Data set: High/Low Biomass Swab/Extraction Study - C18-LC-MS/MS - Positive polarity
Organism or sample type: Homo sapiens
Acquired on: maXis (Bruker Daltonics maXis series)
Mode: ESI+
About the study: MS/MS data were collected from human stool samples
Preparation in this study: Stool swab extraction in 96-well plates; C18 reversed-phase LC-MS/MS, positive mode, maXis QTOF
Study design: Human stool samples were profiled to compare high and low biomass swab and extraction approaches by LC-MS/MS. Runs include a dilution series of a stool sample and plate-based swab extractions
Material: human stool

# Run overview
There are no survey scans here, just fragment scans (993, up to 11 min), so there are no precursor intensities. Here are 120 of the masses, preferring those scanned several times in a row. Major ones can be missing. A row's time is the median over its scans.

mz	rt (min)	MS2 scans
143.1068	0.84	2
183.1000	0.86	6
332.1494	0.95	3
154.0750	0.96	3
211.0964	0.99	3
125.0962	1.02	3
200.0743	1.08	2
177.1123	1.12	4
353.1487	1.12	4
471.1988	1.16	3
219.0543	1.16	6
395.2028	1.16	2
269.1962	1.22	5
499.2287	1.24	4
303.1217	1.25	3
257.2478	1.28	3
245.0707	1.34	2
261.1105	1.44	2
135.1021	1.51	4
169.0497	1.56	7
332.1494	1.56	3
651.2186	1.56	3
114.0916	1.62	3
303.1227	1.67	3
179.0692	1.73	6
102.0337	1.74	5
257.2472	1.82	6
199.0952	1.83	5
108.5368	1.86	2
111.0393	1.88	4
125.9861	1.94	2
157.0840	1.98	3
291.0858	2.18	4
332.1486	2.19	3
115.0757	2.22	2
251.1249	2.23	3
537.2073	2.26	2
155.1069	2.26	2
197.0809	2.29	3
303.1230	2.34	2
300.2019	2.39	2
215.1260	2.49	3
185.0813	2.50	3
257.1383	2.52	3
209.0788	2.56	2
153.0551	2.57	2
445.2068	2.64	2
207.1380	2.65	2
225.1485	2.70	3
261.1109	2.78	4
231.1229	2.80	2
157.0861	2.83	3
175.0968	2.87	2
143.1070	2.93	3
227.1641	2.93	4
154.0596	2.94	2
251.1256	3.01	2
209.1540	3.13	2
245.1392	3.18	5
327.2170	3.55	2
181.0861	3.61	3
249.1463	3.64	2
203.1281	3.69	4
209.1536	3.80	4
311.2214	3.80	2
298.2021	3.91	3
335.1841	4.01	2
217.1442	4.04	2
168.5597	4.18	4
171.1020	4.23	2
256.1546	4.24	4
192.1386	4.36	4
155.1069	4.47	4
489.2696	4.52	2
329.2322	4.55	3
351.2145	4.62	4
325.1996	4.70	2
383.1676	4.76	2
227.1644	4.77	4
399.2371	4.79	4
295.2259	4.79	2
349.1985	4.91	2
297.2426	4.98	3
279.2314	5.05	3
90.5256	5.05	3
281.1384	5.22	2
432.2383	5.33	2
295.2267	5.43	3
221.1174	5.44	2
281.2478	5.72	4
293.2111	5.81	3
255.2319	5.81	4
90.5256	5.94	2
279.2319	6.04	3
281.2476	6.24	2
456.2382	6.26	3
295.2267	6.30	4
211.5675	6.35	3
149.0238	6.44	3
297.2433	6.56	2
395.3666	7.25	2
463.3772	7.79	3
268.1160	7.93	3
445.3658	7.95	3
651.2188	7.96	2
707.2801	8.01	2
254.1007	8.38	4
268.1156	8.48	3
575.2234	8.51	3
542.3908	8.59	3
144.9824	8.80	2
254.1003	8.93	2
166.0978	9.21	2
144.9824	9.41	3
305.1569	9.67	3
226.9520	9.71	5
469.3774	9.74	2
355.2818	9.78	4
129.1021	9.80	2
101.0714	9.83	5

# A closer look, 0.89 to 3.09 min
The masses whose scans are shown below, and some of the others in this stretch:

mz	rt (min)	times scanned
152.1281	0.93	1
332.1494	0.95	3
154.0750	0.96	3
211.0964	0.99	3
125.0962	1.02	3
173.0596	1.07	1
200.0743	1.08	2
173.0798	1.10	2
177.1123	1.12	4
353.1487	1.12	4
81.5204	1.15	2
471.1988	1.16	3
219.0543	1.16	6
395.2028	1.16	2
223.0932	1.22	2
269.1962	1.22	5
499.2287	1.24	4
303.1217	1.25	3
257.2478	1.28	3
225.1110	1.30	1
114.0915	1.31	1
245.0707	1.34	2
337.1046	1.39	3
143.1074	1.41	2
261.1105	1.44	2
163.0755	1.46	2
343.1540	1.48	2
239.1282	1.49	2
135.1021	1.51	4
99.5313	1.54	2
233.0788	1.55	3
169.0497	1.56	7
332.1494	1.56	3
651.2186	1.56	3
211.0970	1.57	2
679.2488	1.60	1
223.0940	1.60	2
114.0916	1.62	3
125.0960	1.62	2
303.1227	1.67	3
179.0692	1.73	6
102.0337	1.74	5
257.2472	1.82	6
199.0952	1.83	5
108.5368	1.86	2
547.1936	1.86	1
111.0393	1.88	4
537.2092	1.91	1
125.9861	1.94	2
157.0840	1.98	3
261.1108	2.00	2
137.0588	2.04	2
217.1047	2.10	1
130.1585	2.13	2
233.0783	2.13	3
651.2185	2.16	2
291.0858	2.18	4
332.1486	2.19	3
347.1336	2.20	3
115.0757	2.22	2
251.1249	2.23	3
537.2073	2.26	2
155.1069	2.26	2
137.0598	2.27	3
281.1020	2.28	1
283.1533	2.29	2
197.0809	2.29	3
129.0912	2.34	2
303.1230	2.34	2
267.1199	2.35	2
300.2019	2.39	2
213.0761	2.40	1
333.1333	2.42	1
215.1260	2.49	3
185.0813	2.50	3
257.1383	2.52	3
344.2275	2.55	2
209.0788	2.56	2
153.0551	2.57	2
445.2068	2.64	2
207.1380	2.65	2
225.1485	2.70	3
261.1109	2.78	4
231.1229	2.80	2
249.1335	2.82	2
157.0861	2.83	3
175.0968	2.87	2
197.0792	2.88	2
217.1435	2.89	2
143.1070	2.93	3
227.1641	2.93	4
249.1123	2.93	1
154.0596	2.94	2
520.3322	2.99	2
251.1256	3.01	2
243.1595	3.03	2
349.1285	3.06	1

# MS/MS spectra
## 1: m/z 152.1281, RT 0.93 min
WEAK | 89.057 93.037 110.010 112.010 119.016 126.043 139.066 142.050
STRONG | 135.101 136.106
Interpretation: Neutral losses: NH3 to 135.101. Best ion formula, uncertain: C6H18NO3+. This ion alone may not settle the call.

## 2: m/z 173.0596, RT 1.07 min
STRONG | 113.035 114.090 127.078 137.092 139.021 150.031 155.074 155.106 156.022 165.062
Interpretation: No formula scored well. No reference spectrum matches.

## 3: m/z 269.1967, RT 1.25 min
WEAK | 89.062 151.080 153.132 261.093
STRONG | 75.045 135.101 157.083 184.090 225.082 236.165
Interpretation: Best ion formula, uncertain: C12H29O6+. This ion alone may not settle the call. Some main peaks are unassigned, so the spectrum may be mixed.

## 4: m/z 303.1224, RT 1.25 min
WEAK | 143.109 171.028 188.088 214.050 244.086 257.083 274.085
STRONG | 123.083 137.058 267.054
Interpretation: No formula scored well. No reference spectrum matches.

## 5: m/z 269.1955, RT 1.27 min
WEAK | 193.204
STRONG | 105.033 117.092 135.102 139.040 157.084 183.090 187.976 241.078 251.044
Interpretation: Possibly a dimer of the ion at 135.102. Small ions: 135.102 C6H15O3+. No formula scored well. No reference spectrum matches.

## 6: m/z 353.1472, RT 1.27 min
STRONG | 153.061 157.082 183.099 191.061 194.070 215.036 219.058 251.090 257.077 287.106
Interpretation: No formula scored well. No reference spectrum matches.

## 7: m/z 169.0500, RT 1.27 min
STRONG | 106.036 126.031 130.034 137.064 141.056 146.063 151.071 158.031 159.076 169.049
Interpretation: Neutral losses: CO to 141.056. Best ion formula, uncertain: C8H9O4+. Some main peaks are unassigned, so the spectrum may be mixed.

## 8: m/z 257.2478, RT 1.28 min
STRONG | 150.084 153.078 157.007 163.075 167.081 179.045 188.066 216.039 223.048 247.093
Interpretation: Best ion formula, uncertain: C16H33O2+. Some main peaks are unassigned, so the spectrum may be mixed.

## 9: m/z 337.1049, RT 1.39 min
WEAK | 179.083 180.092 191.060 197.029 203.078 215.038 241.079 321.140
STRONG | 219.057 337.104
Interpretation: Best ion formula, uncertain: C18H18NaO5+. This ion alone may not settle the call.

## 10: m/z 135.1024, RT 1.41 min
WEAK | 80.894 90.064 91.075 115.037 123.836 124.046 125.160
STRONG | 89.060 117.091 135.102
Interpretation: Neutral losses: H2O to 117.091, C2H6O to 89.060. [M+H]+ of C6H14O3; best candidate, uncertain: 2-(2-Ethoxyethoxy)ethanol, CCOCCOCCO. A better scan would help confirm this.
Possible structures for C6H14O3 [M+H]+ (probability): 2-(2-Ethoxyethoxy)ethanol, CCOCCOCCO: 0.58 | something else: 0.42

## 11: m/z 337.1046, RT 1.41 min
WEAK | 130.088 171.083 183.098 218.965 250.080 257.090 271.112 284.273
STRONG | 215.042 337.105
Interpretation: Best ion formula, uncertain: C18H18NaO5+. This ion alone may not settle the call.

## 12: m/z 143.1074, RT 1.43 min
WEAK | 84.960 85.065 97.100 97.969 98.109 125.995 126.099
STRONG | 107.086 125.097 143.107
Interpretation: Neutral losses: H2O to 125.097, 2 H2O to 107.086. Likely formula C8H14O2 ([M+H]+, ion C8H15O2+). A better scan would help confirm this.

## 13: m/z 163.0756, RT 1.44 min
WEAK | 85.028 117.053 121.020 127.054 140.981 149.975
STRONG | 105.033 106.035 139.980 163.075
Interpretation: Neutral losses: 2 H2O to 127.054, C6H6 to 85.028. Best ion formula, uncertain: C10H11O2+. Possibly formed in the source.

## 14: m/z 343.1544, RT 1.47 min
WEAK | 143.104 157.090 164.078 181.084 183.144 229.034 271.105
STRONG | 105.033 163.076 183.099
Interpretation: Tentatively Di(propylene glycol) dibenzoate, CC(COCC(C)OC(=O)c1ccccc1)OC(=O)c1ccccc1 or a related isomer (C20H22O5, [M+H]+).
Possible structures for C20H22O5 [M+H]+ (probability): Di(propylene glycol) dibenzoate, CC(COCC(C)OC(=O)c1ccccc1)OC(=O)c1ccccc1: 0.24 | 2-(2-benzoyloxypropoxy)propyl benzoate, CC(COC(=O)c1ccccc1)OCC(C)OC(=O)c1ccccc1: 0.20 | 3-(3-benzoyloxypropoxy)propyl benzoate, O=C(OCCCOCCCOC(=O)c1ccccc1)c1ccccc1: 0.10 | 3-(2-benzoyloxypropoxy)propyl benzoate, CC(COCCCOC(=O)c1ccccc1)OC(=O)c1ccccc1: 0.04 | something else: 0.42

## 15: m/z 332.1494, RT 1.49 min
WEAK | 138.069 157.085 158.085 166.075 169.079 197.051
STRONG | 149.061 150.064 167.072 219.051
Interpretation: Best ion formula, uncertain: C18H22NO5+.

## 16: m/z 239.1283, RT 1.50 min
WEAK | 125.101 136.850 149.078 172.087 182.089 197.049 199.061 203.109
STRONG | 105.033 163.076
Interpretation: Likely formula C13H18O4 ([M+H]+, ion C13H19O4+).
Possible structures for C13H18O4 [M+H]+ (probability): 1-(2-hydroxypropoxy)propan-2-yl benzoate, CC(O)COCC(C)OC(=O)c1ccccc1: 0.37 | 1-(1-hydroxypropan-2-yloxy)propan-2-yl benzoate, CC(CO)OCC(C)OC(=O)c1ccccc1: 0.08 | something else: 0.55

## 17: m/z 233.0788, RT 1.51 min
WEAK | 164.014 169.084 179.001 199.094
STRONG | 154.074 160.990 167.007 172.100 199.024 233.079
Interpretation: Best ion formula, uncertain: C11H14NaO4+. This ion alone may not settle the call. Some main peaks are unassigned, so the spectrum may be mixed.

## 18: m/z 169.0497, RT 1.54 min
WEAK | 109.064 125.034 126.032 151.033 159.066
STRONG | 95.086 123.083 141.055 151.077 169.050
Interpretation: Neutral losses: CO to 141.055. Best ion formula, uncertain: C8H9O4+.

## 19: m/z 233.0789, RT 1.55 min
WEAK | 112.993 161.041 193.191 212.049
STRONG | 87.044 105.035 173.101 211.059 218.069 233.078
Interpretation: Best ion formula, uncertain: C11H14NaO4+. This ion alone may not settle the call. Some main peaks are unassigned, so the spectrum may be mixed.

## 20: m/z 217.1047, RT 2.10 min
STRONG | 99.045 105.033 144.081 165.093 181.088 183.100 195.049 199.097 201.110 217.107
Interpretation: Best ion formula, uncertain: C6H13N6O3+. Some main peaks are unassigned, so the spectrum may be mixed.

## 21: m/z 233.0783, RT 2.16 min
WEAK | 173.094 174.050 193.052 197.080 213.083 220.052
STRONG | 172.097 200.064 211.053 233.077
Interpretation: Best ion formula, uncertain: C11H14NaO4+. This ion alone may not settle the call. Some main peaks are unassigned, so the spectrum may be mixed.

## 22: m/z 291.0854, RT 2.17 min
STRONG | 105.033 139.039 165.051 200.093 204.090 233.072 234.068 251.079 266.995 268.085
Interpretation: Composition C15H15O6+; not identified further. A better scan would help confirm this. Some main peaks are unassigned, so the spectrum may be mixed.

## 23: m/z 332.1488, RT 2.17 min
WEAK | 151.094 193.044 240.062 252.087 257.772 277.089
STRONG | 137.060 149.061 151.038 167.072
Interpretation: Best ion formula, uncertain: C18H22NO5+.
Possible structures for C18H18O5 [M+NH4]+ (probability): Diethylene glycol dibenzoate, O=C(OCCOCCOC(=O)c1ccccc1)c1ccccc1: 0.13 | something else: 0.87

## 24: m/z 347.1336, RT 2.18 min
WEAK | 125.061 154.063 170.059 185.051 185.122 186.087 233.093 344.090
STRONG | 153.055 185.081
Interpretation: Neutral losses: C6H10O5 to 185.081. Likely formula C15H22O9 ([M+H]+, ion C15H23O9+).

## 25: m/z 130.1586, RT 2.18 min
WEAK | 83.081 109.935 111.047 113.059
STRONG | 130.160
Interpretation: Best ion formula, uncertain: C8H20N+. A better scan would help confirm this.

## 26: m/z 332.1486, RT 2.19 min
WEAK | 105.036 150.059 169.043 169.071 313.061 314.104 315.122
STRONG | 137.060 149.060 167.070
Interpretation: Neutral losses: NH3 to 315.122. Best ion formula, uncertain: C18H22NO5+.

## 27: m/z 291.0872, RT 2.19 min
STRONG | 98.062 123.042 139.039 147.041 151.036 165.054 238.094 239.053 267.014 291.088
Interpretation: Assigned product ions: 165.054 C9H9O3+, 139.039 C7H7O3+. Best ion formula, uncertain: C15H15O6+. Some main peaks are unassigned, so the spectrum may be mixed.

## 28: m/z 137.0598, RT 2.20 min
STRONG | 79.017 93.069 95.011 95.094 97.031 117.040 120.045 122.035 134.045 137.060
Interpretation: Neutral losses: CO2 to 93.069. Peaks explained: 93.069 C7H9+, 79.017 C5H3O+. Best ion formula, uncertain: C8H9O2+.

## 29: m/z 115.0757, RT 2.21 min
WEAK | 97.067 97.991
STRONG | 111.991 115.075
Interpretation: Composition C6H11O2+; not identified further. A better scan would help confirm this.

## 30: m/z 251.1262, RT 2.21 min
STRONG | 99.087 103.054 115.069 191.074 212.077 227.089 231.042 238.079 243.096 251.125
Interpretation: Best ion formula, uncertain: C12H20NaO4+. This ion alone may not settle the call. Some main peaks are unassigned, so the spectrum may be mixed.

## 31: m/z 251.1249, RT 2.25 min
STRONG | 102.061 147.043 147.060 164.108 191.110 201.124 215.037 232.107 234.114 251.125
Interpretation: Best ion formula, uncertain: C12H20NaO4+. This ion alone may not settle the call. Some main peaks are unassigned, so the spectrum may be mixed.

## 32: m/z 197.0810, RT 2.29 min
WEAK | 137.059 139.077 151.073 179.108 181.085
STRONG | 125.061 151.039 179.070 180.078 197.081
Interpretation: Neutral losses: H2O to 179.070, C2H6O to 151.039, C2H4O2 to 137.059. Assigned ions: 179.070 C10H11O3+, 151.039 C8H7O3+, 137.059 C8H9O2+, 125.061 C7H9O2+. Composition C10H13O4+; not identified further.

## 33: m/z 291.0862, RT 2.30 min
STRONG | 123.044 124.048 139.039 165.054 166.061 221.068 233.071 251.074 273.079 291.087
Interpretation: Composition C15H15O6+; not identified further.

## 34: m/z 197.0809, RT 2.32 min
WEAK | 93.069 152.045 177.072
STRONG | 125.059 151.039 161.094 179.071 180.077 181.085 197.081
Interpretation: Neutral losses: H2O to 179.071, C2H6O to 151.039. Fragments: 179.071 C10H11O3+, 151.039 C8H7O3+, 125.059 C7H9O2+, 93.069 C7H9+. Likely formula C10H12O4 ([M+H]+, ion C10H13O4+).

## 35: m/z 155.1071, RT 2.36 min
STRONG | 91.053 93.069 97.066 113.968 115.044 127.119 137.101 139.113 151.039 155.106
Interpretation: Assigned ions: 93.069 C7H9+, 91.053 C7H7+. Composition C9H15O2+; not identified further. Some main peaks are unassigned, so the spectrum may be mixed.

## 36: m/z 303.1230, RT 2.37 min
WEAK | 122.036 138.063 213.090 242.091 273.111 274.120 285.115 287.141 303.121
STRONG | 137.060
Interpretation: Best ion formula, uncertain: C17H19O5+. A better scan would help confirm this.

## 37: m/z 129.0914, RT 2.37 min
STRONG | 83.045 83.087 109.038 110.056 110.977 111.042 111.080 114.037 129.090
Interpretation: Neutral losses: H2O to 111.080, CH2O2 to 83.087. Assigned product ions: 111.080 C7H11O+, 83.087 C6H11+. Likely formula C7H12O2 ([M+H]+, ion C7H13O2+).

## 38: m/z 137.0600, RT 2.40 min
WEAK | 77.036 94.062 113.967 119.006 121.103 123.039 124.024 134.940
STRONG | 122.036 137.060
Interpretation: Best ion formula, uncertain: C8H9O2+.

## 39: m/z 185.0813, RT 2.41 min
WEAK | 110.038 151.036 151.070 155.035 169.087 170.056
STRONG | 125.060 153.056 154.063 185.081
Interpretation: Composition C9H13O4+; not identified further.

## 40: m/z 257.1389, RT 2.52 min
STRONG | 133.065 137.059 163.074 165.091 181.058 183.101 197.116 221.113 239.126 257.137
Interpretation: Best ion formula, uncertain: C13H21O5+.

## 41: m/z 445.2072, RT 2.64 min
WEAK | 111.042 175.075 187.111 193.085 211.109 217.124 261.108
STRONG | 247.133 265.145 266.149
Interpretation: Level 3: C21H32O10 | [M+H]+ | CC(C=CC1(O)C2(C)COC1(C)CC(OC1OC(CO)C(O)C(O)C1O)C2)=CC(=O)O or isomer

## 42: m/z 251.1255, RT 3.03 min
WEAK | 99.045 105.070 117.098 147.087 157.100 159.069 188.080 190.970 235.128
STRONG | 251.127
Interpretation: Assigned product ions: 105.070 C8H9+, 99.045 C5H7O2+. Best ion formula, uncertain: C12H20NaO4+.

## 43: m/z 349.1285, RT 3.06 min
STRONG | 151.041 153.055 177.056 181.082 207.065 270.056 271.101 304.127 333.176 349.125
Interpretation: Assigned ions: 207.065 C11H11O4+, 177.056 C10H9O3+, 153.055 C8H9O3+. Best ion formula, uncertain: C18H21O7+.
Possible structures for C18H20O7 [M+H]+ (probability): COc1cc(C(=O)C(CO)c2cc(OC)c(O)c(OC)c2)ccc1O: 0.05 | COc1cc(C(O)C(CO)Oc2ccc(C=O)cc2OC)ccc1O: 0.05 | something else: 0.90

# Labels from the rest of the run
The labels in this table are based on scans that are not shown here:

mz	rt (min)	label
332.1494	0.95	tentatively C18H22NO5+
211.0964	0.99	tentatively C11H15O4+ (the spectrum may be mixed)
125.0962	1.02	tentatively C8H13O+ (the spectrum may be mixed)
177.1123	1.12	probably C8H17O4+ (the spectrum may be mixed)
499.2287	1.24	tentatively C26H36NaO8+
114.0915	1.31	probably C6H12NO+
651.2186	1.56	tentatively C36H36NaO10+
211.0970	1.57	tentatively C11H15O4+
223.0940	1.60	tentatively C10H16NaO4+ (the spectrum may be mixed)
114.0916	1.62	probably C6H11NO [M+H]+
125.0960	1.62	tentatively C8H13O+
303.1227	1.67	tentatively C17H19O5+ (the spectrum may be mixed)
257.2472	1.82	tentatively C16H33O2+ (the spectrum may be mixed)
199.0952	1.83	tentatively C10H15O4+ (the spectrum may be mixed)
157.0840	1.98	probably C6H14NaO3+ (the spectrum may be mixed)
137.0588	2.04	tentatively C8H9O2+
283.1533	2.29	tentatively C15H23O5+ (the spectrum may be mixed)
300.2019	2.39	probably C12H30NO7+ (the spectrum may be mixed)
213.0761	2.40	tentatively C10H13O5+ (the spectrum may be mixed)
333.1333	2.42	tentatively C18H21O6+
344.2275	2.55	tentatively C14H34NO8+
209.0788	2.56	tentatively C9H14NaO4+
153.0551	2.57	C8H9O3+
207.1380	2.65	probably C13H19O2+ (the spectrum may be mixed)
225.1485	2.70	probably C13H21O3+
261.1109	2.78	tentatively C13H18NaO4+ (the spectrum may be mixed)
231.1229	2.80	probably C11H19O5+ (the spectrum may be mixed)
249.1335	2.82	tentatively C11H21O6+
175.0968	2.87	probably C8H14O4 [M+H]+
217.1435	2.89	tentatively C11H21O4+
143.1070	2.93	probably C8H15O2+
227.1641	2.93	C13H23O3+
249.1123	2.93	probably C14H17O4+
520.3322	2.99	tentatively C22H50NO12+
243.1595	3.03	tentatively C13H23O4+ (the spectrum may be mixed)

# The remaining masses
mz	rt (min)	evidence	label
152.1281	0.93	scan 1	tentatively C6H18NO3+
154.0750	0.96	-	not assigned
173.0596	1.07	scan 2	not assigned
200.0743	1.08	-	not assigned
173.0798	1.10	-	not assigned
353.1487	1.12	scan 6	not assigned
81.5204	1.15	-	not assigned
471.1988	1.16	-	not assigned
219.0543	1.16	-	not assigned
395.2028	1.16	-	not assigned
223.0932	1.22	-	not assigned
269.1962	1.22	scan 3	tentatively C12H29O6+ (the spectrum may be mixed)
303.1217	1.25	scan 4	not assigned
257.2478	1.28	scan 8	tentatively C16H33O2+ (the spectrum may be mixed)
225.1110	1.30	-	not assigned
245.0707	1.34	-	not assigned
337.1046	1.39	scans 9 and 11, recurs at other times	tentatively C18H18NaO5+ (perhaps background, or a peak's tail)
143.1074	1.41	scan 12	probably C8H14O2 [M+H]+
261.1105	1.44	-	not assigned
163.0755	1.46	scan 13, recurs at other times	tentatively C10H11O2+ (perhaps background, or a peak's tail)
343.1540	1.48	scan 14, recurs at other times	tentatively Di(propylene glycol) dibenzoate or an isomer, C20H22O5 [M+H]+, usually a lab contaminant (perhaps background, or a peak's tail)
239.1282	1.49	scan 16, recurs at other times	probably C13H18O4 [M+H]+ (perhaps background, or a peak's tail)
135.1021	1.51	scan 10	tentatively 2-(2-Ethoxyethoxy)ethanol, C6H14O3 [M+H]+, usually a lab contaminant
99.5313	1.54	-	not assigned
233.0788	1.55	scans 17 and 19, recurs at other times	tentatively C11H14NaO4+ (the spectrum may be mixed) (perhaps background, or a peak's tail)
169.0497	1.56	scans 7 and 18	tentatively C8H9O4+ (the spectrum may be mixed)
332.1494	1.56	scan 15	tentatively C18H22NO5+
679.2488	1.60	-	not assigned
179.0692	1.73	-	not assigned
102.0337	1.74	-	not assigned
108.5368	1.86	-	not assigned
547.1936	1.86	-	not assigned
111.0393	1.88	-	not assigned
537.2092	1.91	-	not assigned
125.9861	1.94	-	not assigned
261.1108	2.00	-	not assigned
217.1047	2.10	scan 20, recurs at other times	tentatively C6H13N6O3+ (the spectrum may be mixed) (perhaps background, or a peak's tail)
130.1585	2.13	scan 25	tentatively C8H20N+
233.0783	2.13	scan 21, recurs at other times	tentatively C11H14NaO4+ (the spectrum may be mixed) (perhaps background, or a peak's tail)
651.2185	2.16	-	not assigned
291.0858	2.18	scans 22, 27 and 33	probably C15H15O6+ (the spectrum may be mixed)
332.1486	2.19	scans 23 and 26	tentatively C18H22NO5+
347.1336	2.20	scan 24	probably C15H22O9 [M+H]+
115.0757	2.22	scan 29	probably C6H11O2+
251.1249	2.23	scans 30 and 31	tentatively C12H20NaO4+ (the spectrum may be mixed)
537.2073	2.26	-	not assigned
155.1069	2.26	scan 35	probably C9H15O2+ (the spectrum may be mixed)
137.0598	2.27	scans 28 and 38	tentatively C8H9O2+
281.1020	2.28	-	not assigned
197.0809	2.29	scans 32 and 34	probably C10H12O4 [M+H]+
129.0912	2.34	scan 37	probably C7H12O2 [M+H]+
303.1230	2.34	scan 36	tentatively C17H19O5+
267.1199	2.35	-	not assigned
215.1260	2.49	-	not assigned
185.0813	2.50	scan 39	C9H13O4+
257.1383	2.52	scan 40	tentatively C13H21O5+
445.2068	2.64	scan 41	tentatively CC(C=CC1(O)C2(C)COC1(C)CC(OC1OC(CO)C(O)C(O)C1O)C2)=CC(=O)O or an isomer, C21H32O10 [M+H]+
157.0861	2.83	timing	probably [M+H-H2O]+ of the molecule that gives 175.0968 (C8H14O4)
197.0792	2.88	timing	probably [M+Na]+ of the molecule that gives 175.0968 (C8H14O4)
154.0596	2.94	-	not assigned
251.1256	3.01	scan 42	tentatively C12H20NaO4+
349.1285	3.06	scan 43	tentatively C18H21O7+

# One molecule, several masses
- At 2.87 min, 3 masses probably come from one molecule, C8H14O4: 175.0968 [M+H]+, 197.0792 [M+Na]+ and 157.0861 [M+H-H2O]+.